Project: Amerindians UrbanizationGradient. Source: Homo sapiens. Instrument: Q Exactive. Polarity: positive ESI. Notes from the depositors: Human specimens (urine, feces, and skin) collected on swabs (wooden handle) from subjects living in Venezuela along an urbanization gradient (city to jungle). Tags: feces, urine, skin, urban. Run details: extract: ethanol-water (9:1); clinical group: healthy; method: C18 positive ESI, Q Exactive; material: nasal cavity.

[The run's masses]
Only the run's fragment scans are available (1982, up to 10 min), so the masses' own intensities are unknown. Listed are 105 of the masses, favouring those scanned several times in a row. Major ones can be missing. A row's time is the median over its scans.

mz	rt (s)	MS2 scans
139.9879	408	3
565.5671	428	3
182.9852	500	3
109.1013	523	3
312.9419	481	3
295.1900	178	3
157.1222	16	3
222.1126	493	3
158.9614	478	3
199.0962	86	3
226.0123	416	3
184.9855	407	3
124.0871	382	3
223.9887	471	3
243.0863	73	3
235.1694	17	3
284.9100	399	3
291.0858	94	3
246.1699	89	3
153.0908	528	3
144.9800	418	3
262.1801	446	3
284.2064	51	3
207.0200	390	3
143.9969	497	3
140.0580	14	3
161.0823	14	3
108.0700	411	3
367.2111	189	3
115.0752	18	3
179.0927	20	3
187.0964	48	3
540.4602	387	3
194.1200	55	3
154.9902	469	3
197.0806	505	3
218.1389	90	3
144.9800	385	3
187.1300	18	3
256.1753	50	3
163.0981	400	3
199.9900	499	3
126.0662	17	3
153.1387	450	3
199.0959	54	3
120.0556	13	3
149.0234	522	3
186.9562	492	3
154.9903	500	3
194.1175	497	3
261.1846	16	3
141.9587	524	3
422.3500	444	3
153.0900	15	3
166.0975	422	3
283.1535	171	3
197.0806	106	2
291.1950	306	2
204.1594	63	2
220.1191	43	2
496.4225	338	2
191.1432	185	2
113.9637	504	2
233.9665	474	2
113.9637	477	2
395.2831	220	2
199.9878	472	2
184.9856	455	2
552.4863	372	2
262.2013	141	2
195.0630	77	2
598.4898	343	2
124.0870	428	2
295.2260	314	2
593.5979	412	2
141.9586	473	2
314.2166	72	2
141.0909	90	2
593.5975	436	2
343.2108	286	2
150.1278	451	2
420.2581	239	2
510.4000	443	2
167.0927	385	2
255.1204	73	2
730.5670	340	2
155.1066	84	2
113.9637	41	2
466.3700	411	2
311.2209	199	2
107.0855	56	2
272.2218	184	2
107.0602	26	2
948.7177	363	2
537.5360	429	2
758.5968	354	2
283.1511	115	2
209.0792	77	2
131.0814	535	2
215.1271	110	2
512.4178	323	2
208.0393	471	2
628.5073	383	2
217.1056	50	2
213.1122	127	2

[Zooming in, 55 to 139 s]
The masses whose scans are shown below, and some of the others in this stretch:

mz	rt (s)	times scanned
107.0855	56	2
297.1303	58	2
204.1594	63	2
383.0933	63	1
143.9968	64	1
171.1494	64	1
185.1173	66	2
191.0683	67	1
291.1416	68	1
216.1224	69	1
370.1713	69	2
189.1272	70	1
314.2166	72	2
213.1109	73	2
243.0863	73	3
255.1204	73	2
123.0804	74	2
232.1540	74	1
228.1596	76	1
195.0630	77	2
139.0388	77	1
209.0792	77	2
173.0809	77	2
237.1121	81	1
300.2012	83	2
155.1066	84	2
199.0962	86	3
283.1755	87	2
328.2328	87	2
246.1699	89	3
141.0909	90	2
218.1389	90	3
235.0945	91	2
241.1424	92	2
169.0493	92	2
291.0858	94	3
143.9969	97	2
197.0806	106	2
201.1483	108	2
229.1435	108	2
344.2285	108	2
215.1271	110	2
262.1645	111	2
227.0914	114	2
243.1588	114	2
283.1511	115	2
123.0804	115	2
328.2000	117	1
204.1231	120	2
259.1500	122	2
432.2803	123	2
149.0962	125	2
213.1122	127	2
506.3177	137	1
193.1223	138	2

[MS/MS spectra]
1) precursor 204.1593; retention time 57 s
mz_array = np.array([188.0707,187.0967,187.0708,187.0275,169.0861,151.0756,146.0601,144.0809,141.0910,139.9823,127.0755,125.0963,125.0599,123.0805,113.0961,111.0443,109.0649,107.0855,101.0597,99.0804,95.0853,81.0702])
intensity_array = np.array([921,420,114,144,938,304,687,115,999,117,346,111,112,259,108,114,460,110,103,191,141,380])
Ion C10H22NO3+, likely [M+NH4]+ of C10H18O3; structure open. Much of the strong signal is not assigned to this ion.

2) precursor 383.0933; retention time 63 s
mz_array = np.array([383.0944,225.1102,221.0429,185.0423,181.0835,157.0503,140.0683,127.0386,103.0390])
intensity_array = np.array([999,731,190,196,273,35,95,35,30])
Composition C15H20NaO10+; not identified further.

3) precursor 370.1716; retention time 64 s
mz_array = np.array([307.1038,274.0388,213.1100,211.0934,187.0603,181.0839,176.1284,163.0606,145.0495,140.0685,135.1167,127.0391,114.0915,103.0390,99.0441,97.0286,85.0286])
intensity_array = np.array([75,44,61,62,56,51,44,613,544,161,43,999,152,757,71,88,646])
Ion C14H28NO10+, likely [M+NH4]+ of C14H24O10; structure open. Estimated probability 0.98. Likely class: Saccharolipids.
Peak formulas, by exact mass: 85.0286 C4H5O2+; 97.0286 C5H5O2+; 99.0441 C5H7O2+; 103.0390 C4H7O3+; 127.0391 C6H7O3+; 135.1167 C10H15+; 145.0495 C6H9O4+; 163.0606 C6H11O5+; 176.1284 C8H18NO3+; 187.0603 C8H11O5+; 307.1038 C12H19O9+
Ranked candidates for C14H24O10 [M+NH4]+: CCOC1OC(COC(=O)CC(C)(O)CC(=O)O)C(O)C(O)C1O, p=0.23; CCOC1OC(CO)C(OC(=O)CC(C)(O)CC(=O)O)C(O)C1O, p=0.07; none of these, p=0.70

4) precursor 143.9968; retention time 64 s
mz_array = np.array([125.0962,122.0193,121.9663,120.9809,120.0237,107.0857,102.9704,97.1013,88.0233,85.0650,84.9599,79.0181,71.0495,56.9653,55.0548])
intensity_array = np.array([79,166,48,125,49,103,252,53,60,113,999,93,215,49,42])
Probably not a sample metabolite as such: calcium adduct ion, CaC3H6NO3+. Estimated probability 0.54.

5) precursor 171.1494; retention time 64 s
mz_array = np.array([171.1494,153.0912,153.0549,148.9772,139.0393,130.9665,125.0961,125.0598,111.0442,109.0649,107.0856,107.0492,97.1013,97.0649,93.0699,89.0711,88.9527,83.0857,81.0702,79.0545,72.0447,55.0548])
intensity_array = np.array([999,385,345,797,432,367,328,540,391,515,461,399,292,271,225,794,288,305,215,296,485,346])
Best ion formula, uncertain: C9H19N2O+. A better scan would help confirm this. Much of the strong signal is not assigned to this ion.

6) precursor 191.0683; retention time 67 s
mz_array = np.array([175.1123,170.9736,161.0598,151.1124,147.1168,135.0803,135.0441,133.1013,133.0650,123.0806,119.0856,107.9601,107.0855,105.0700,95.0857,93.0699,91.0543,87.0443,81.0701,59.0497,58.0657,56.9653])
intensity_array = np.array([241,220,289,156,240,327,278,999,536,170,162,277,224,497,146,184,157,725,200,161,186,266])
Composition C9H12NaO3+; not identified further. This ion alone may not settle the call. Estimated probability 0.92.
Peak formulas, by exact mass: 59.0497 C3H7O+; 81.0701 C6H9+; 87.0443 C4H7O2+; 91.0543 C7H7+; 93.0699 C7H9+; 95.0857 C7H11+; 105.0700 C8H9+; 107.0855 C8H11+; 133.0650 C9H9O+; 135.0441 C8H7O2+

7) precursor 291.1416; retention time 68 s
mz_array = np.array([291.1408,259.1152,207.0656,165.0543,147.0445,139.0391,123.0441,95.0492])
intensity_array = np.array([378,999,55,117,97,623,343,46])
Best ion formula, uncertain: C11H24NaO7+. This ion alone may not settle the call. Estimated probability 0.56.
Peak formulas, by exact mass: 95.0492 C6H7O+; 123.0441 C7H7O2+; 139.0391 C7H7O3+; 259.1152 C10H20NaO6+; 291.1408 C11H24NaO7+ precursor

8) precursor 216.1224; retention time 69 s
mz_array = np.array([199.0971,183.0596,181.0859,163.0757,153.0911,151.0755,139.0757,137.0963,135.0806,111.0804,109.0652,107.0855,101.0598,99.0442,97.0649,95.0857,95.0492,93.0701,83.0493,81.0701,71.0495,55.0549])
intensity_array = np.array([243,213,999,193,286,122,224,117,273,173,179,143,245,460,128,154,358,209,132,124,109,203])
Ion C10H18NO4+, likely [M+NH4]+ of C10H14O4; structure open. Estimated probability 0.98.
Peak formulas, by exact mass: 55.0549 C4H7+; 71.0495 C4H7O+; 81.0701 C6H9+; 83.0493 C5H7O+; 93.0701 C7H9+; 95.0492 C6H7O+; 95.0857 C7H11+; 97.0649 C6H9O+; 99.0442 C5H7O2+; 101.0598 C5H9O2+; 107.0855 C8H11+; 109.0652 C7H9O+; 111.0804 C7H11O+; 135.0806 C9H11O+; 137.0963 C9H13O+; 139.0757 C8H11O2+; 151.0755 C9H11O2+; 153.0911 C9H13O2+; 163.0757 C10H11O2+; 181.0859 C10H13O3+; 199.0971 C10H15O4+
Ranked candidates for C10H14O4 [M+NH4]+: 1-(2-methyl-5-oxooxolan-2-yl)pentane-1,4-dione, CC(=O)CCC(=O)C1(C)CCC(=O)O1, p=0.23; CC1C2OC3(C)CC(=O)C1CC3(O)O2, p=0.03; none of these, p=0.74

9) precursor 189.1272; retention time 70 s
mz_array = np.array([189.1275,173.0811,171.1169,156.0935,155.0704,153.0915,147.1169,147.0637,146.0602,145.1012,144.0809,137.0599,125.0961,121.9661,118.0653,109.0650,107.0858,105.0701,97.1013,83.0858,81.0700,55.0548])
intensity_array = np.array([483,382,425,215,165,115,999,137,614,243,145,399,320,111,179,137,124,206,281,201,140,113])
Composition C13H17O+; not identified further. Estimated probability 0.99.
Peak formulas, by exact mass: 55.0548 C4H7+; 81.0700 C6H9+; 83.0858 C6H11+; 97.1013 C7H13+; 105.0701 C8H9+; 107.0858 C8H11+; 109.0650 C7H9O+; 145.1012 C11H13+; 147.1169 C11H15+; 156.0935 C12H12+•; 171.1169 C13H15+; 189.1275 C13H17O+ precursor

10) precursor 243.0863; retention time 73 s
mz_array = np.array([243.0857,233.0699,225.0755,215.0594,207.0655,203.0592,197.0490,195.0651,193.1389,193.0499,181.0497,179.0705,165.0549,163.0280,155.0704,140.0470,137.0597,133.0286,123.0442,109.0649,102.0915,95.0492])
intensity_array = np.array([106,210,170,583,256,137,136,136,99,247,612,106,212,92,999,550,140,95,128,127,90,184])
Ion C11H15O6+, likely [M+H]+ of C11H14O6; structure open. Estimated probability 0.97. Likely class: Organooxygen compounds.
Peak formulas, by exact mass: 95.0492 C6H7O+; 109.0649 C7H9O+; 123.0442 C7H7O2+; 133.0286 C8H5O2+; 137.0597 C8H9O2+; 140.0470 C7H8O3+•; 155.0704 C8H11O3+; 165.0549 C9H9O3+; 179.0705 C10H11O3+; 181.0497 C9H9O4+; 193.0499 C10H9O4+; 195.0651 C10H11O4+; 207.0655 C11H11O4+; 225.0755 C11H13O5+; 243.0857 C11H15O6+ precursor
Ranked candidates for C11H14O6 [M+H]+: 2,3-dihydroxy-1-(4-hydroxy-3,5-dimethoxyphenyl)propan-1-one, COc1cc(C(=O)C(O)CO)cc(OC)c1O, p=0.48; methyl 2-hydroxy-2-(4-hydroxy-3,5-dimethoxyphenyl)acetate, COC(=O)C(O)c1cc(OC)c(O)c(OC)c1, p=0.04; none of these, p=0.48

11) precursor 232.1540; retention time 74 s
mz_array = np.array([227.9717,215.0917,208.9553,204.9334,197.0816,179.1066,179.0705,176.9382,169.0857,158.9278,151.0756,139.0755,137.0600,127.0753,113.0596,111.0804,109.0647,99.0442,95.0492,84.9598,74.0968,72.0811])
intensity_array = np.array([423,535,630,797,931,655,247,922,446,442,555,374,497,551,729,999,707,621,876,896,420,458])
Composition C11H22NO4+; not identified further. Estimated probability 0.90.
Peak formulas, by exact mass: 95.0492 C6H7O+; 99.0442 C5H7O2+; 109.0647 C7H9O+; 111.0804 C7H11O+; 113.0596 C6H9O2+; 127.0753 C7H11O2+; 137.0600 C8H9O2+; 139.0755 C8H11O2+; 151.0756 C9H11O2+; 169.0857 C9H13O3+; 179.1066 C11H15O2+

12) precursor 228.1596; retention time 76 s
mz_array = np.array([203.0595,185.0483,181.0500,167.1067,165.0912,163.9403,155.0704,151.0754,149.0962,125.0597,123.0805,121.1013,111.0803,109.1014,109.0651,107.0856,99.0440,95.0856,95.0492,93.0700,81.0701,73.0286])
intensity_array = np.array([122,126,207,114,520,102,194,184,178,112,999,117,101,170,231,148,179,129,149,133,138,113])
Ion C12H22NO3+, likely [M+NH4]+ of C12H18O3; structure open. Estimated probability 0.90.
Peak formulas, by exact mass: 73.0286 C3H5O2+; 81.0701 C6H9+; 93.0700 C7H9+; 95.0492 C6H7O+; 95.0856 C7H11+; 99.0440 C5H7O2+; 107.0856 C8H11+; 109.0651 C7H9O+; 109.1014 C8H13+; 111.0803 C7H11O+; 125.0597 C7H9O2+; 149.0962 C10H13O+; 151.0754 C9H11O2+; 155.0704 C8H11O3+; 165.0912 C10H13O2+; 167.1067 C10H15O2+

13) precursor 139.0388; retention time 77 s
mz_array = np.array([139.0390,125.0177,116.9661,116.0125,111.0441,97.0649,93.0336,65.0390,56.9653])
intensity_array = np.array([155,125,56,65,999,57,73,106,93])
Ion C7H7O3+, likely [M+H]+ of C7H6O3; structure open. Estimated probability 0.95.
Peak formulas, by exact mass: 65.0390 C5H5+; 93.0336 C6H5O+; 111.0441 C6H7O2+; 139.0390 C7H7O3+ precursor
Ranked candidates for C7H6O3 [M+H]+: 3,4-Dihydroxybenzaldehyde, O=Cc1ccc(O)c(O)c1, p=0.18; 3,5-Dihydroxybenzaldehyde, O=Cc1cc(O)cc(O)c1, p=0.07; 2,3-Dihydroxybenzaldehyde, O=Cc1cccc(O)c1O, p=0.05; 2,5-Dihydroxybenzaldehyde, O=Cc1cc(O)ccc1O, p=0.03; none of these, p=0.67

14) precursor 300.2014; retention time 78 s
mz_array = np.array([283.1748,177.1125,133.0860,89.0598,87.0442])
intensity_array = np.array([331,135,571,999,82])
C12H26O7, seen as [M+NH4]+; assigned to Hexaethylene glycol, OCCOCCOCCOCCOCCOCCO. Estimated probability 0.94.
Peak formulas, by exact mass: 87.0442 C4H7O2+; 89.0598 C4H9O2+; 133.0860 C6H13O3+; 283.1748 C12H27O7+
Ranked candidates for C12H26O7 [M+NH4]+: Hexaethylene glycol, OCCOCCOCCOCCOCCOCCO, p=0.94; none of these, p=0.06

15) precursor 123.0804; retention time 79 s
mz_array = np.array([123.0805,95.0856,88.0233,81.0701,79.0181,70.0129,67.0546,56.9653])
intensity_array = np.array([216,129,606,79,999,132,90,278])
Ion C8H11O+, likely [M+H]+ of C8H10O; structure open. Estimated probability 0.98.
Peak formulas, by exact mass: 67.0546 C5H7+; 79.0181 C5H3O+; 81.0701 C6H9+; 95.0856 C7H11+

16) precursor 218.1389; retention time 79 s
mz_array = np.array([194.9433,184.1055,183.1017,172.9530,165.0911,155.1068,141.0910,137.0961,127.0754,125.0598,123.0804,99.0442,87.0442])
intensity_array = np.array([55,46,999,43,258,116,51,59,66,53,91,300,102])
Ion C10H20NO4+, likely [M+NH4]+ of C10H16O4; structure open. Estimated probability 0.99.
Peak formulas, by exact mass: 87.0442 C4H7O2+; 99.0442 C5H7O2+; 125.0598 C7H9O2+; 127.0754 C7H11O2+; 137.0961 C9H13O+; 141.0910 C8H13O2+; 155.1068 C9H15O2+; 165.0911 C10H13O2+; 183.1017 C10H15O3+
Ranked candidates for C10H16O4 [M+NH4]+: 6,9-dioxo-decanoic acid, CC(=O)CCC(=O)CCCCC(=O)O, p=0.18; none of these, p=0.82

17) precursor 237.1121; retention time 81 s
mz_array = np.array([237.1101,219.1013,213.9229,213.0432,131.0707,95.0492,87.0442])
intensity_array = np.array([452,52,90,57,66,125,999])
Composition C13H17O4+; not identified further. Estimated probability 0.98.
Peak formulas, by exact mass: 87.0442 C4H7O2+; 95.0492 C6H7O+; 131.0707 C6H11O3+; 219.1013 C13H15O3+; 237.1101 C13H17O4+ precursor

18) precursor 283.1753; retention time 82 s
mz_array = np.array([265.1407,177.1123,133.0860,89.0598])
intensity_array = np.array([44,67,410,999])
Appears at about the same time as scan 14, and the two masses fit one molecule, C12H26O7, as [M+NH4]+ there and [M+H]+ here. C12H26O7, seen as [M+H]+. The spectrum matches Hexaethylene glycol, OCCOCCOCCOCCOCCOCCO (MSI level 2).
Peak formulas, by exact mass: 89.0598 C4H9O2+; 133.0860 C6H13O3+; 177.1123 C8H17O4+

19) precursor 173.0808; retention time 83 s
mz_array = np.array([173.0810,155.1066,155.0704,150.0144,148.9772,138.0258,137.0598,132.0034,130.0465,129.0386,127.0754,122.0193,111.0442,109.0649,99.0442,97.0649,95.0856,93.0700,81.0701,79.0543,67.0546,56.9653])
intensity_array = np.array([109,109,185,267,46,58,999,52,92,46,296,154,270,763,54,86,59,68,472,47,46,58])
Composition C8H13O4+; not identified further. Estimated probability 1.00.
Peak formulas, by exact mass: 67.0546 C5H7+; 79.0543 C6H7+; 81.0701 C6H9+; 93.0700 C7H9+; 95.0856 C7H11+; 97.0649 C6H9O+; 99.0442 C5H7O2+; 109.0649 C7H9O+; 111.0442 C6H7O2+; 127.0754 C7H11O2+; 137.0598 C8H9O2+; 155.0704 C8H11O3+; 173.0810 C8H13O4+ precursor

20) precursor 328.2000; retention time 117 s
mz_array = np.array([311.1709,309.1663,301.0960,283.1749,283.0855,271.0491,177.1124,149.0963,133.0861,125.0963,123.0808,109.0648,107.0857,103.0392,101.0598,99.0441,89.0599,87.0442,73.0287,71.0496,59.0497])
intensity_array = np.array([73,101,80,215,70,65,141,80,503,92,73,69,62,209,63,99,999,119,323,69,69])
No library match. No formula scored well. Fragments with one fitting formula: 149.0963 C10H13O+, 133.0861 C6H13O3+, 109.0648 C7H9O+, 107.0857 C8H11+, 103.0392 C4H7O3+, 101.0598 C5H9O2+, 99.0441 C5H7O2+, 89.0599 C4H9O2+, 87.0442 C4H7O2+, 73.0287 C3H5O2+, 71.0496 C4H7O+, 59.0497 C3H7O+. Possible markers: 133.0861 (polyethylene glycol unit), 89.0599 (polyethylene glycol unit).

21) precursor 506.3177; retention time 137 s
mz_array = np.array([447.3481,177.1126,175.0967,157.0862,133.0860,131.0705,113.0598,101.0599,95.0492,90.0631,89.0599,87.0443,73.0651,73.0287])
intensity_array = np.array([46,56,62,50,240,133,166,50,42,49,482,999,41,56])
Best ion formula, uncertain: C21H48NO12+. Estimated probability 0.69.
Peak formulas, by exact mass: 73.0287 C3H5O2+; 73.0651 C4H9O+; 87.0443 C4H7O2+; 89.0599 C4H9O2+; 95.0492 C6H7O+; 101.0599 C5H9O2+; 113.0598 C6H9O2+; 131.0705 C6H11O3+; 133.0860 C6H13O3+; 157.0862 C8H13O3+; 175.0967 C8H15O4+; 177.1126 C8H17O4+
Ranked candidates for C21H44O12 [M+NH4]+: OCCOCCOCC(COCCOCCO)(COCCOCCO)COCCOCCO, p=0.10; COC(O)COCCOCCOCCOCCOCCOCCOCCOCCOCCO, p=0.05; none of these, p=0.85

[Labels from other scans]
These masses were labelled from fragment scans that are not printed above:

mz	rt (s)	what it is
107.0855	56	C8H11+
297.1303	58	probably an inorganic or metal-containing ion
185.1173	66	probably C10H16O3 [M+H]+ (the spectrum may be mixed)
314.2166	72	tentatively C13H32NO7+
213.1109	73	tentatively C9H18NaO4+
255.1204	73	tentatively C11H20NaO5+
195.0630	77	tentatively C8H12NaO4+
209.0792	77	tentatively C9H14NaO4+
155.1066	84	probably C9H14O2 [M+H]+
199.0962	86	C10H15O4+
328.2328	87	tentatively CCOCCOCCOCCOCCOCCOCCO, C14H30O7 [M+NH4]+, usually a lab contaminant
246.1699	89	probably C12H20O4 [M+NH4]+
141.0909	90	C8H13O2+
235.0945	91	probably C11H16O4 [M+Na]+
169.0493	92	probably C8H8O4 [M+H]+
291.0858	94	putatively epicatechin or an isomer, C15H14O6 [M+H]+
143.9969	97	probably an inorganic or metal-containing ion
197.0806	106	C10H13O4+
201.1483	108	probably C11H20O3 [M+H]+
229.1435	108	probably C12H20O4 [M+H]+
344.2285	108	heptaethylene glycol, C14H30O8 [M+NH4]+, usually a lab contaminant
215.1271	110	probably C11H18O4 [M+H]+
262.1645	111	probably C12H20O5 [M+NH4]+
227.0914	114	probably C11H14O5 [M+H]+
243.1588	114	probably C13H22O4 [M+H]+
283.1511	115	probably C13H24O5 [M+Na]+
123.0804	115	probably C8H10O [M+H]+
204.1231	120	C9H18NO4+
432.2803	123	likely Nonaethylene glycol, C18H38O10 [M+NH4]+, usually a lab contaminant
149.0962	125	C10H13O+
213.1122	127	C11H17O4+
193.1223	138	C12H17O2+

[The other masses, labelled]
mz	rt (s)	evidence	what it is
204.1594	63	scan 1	probably C10H18O3 [M+NH4]+ (the spectrum may be mixed)
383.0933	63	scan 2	probably C15H20NaO10+
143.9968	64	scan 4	probably a calcium adduct ion
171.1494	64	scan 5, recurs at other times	tentatively C9H19N2O+ (the spectrum may be mixed) (perhaps background, or a peak's tail)
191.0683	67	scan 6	probably C9H12NaO3+
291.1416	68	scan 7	tentatively C11H24NaO7+
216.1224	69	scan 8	probably C10H14O4 [M+NH4]+
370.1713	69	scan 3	probably C14H24O10 [M+NH4]+
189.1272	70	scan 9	C13H17O+
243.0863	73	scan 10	probably C11H14O6 [M+H]+
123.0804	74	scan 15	probably C8H10O [M+H]+
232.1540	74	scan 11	C11H22NO4+
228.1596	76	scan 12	probably C12H18O3 [M+NH4]+
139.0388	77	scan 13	probably C7H6O3 [M+H]+
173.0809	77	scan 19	C8H13O4+
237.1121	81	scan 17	C13H17O4+
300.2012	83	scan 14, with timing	probably [M+NH4]+ of the molecule that gives 283.1755 (putatively Hexaethylene glycol), usually a lab contaminant
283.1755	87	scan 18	putatively Hexaethylene glycol, C12H26O7 [M+H]+, usually a lab contaminant
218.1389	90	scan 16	probably C10H16O4 [M+NH4]+
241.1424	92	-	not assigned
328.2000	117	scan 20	not assigned
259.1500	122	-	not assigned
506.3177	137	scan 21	tentatively C21H48NO12+

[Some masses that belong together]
- At 87 s, 2 masses probably come from one molecule, putatively Hexaethylene glycol (C12H26O7), usually a lab contaminant: 283.1755 [M+H]+ and 300.2012 [M+NH4]+.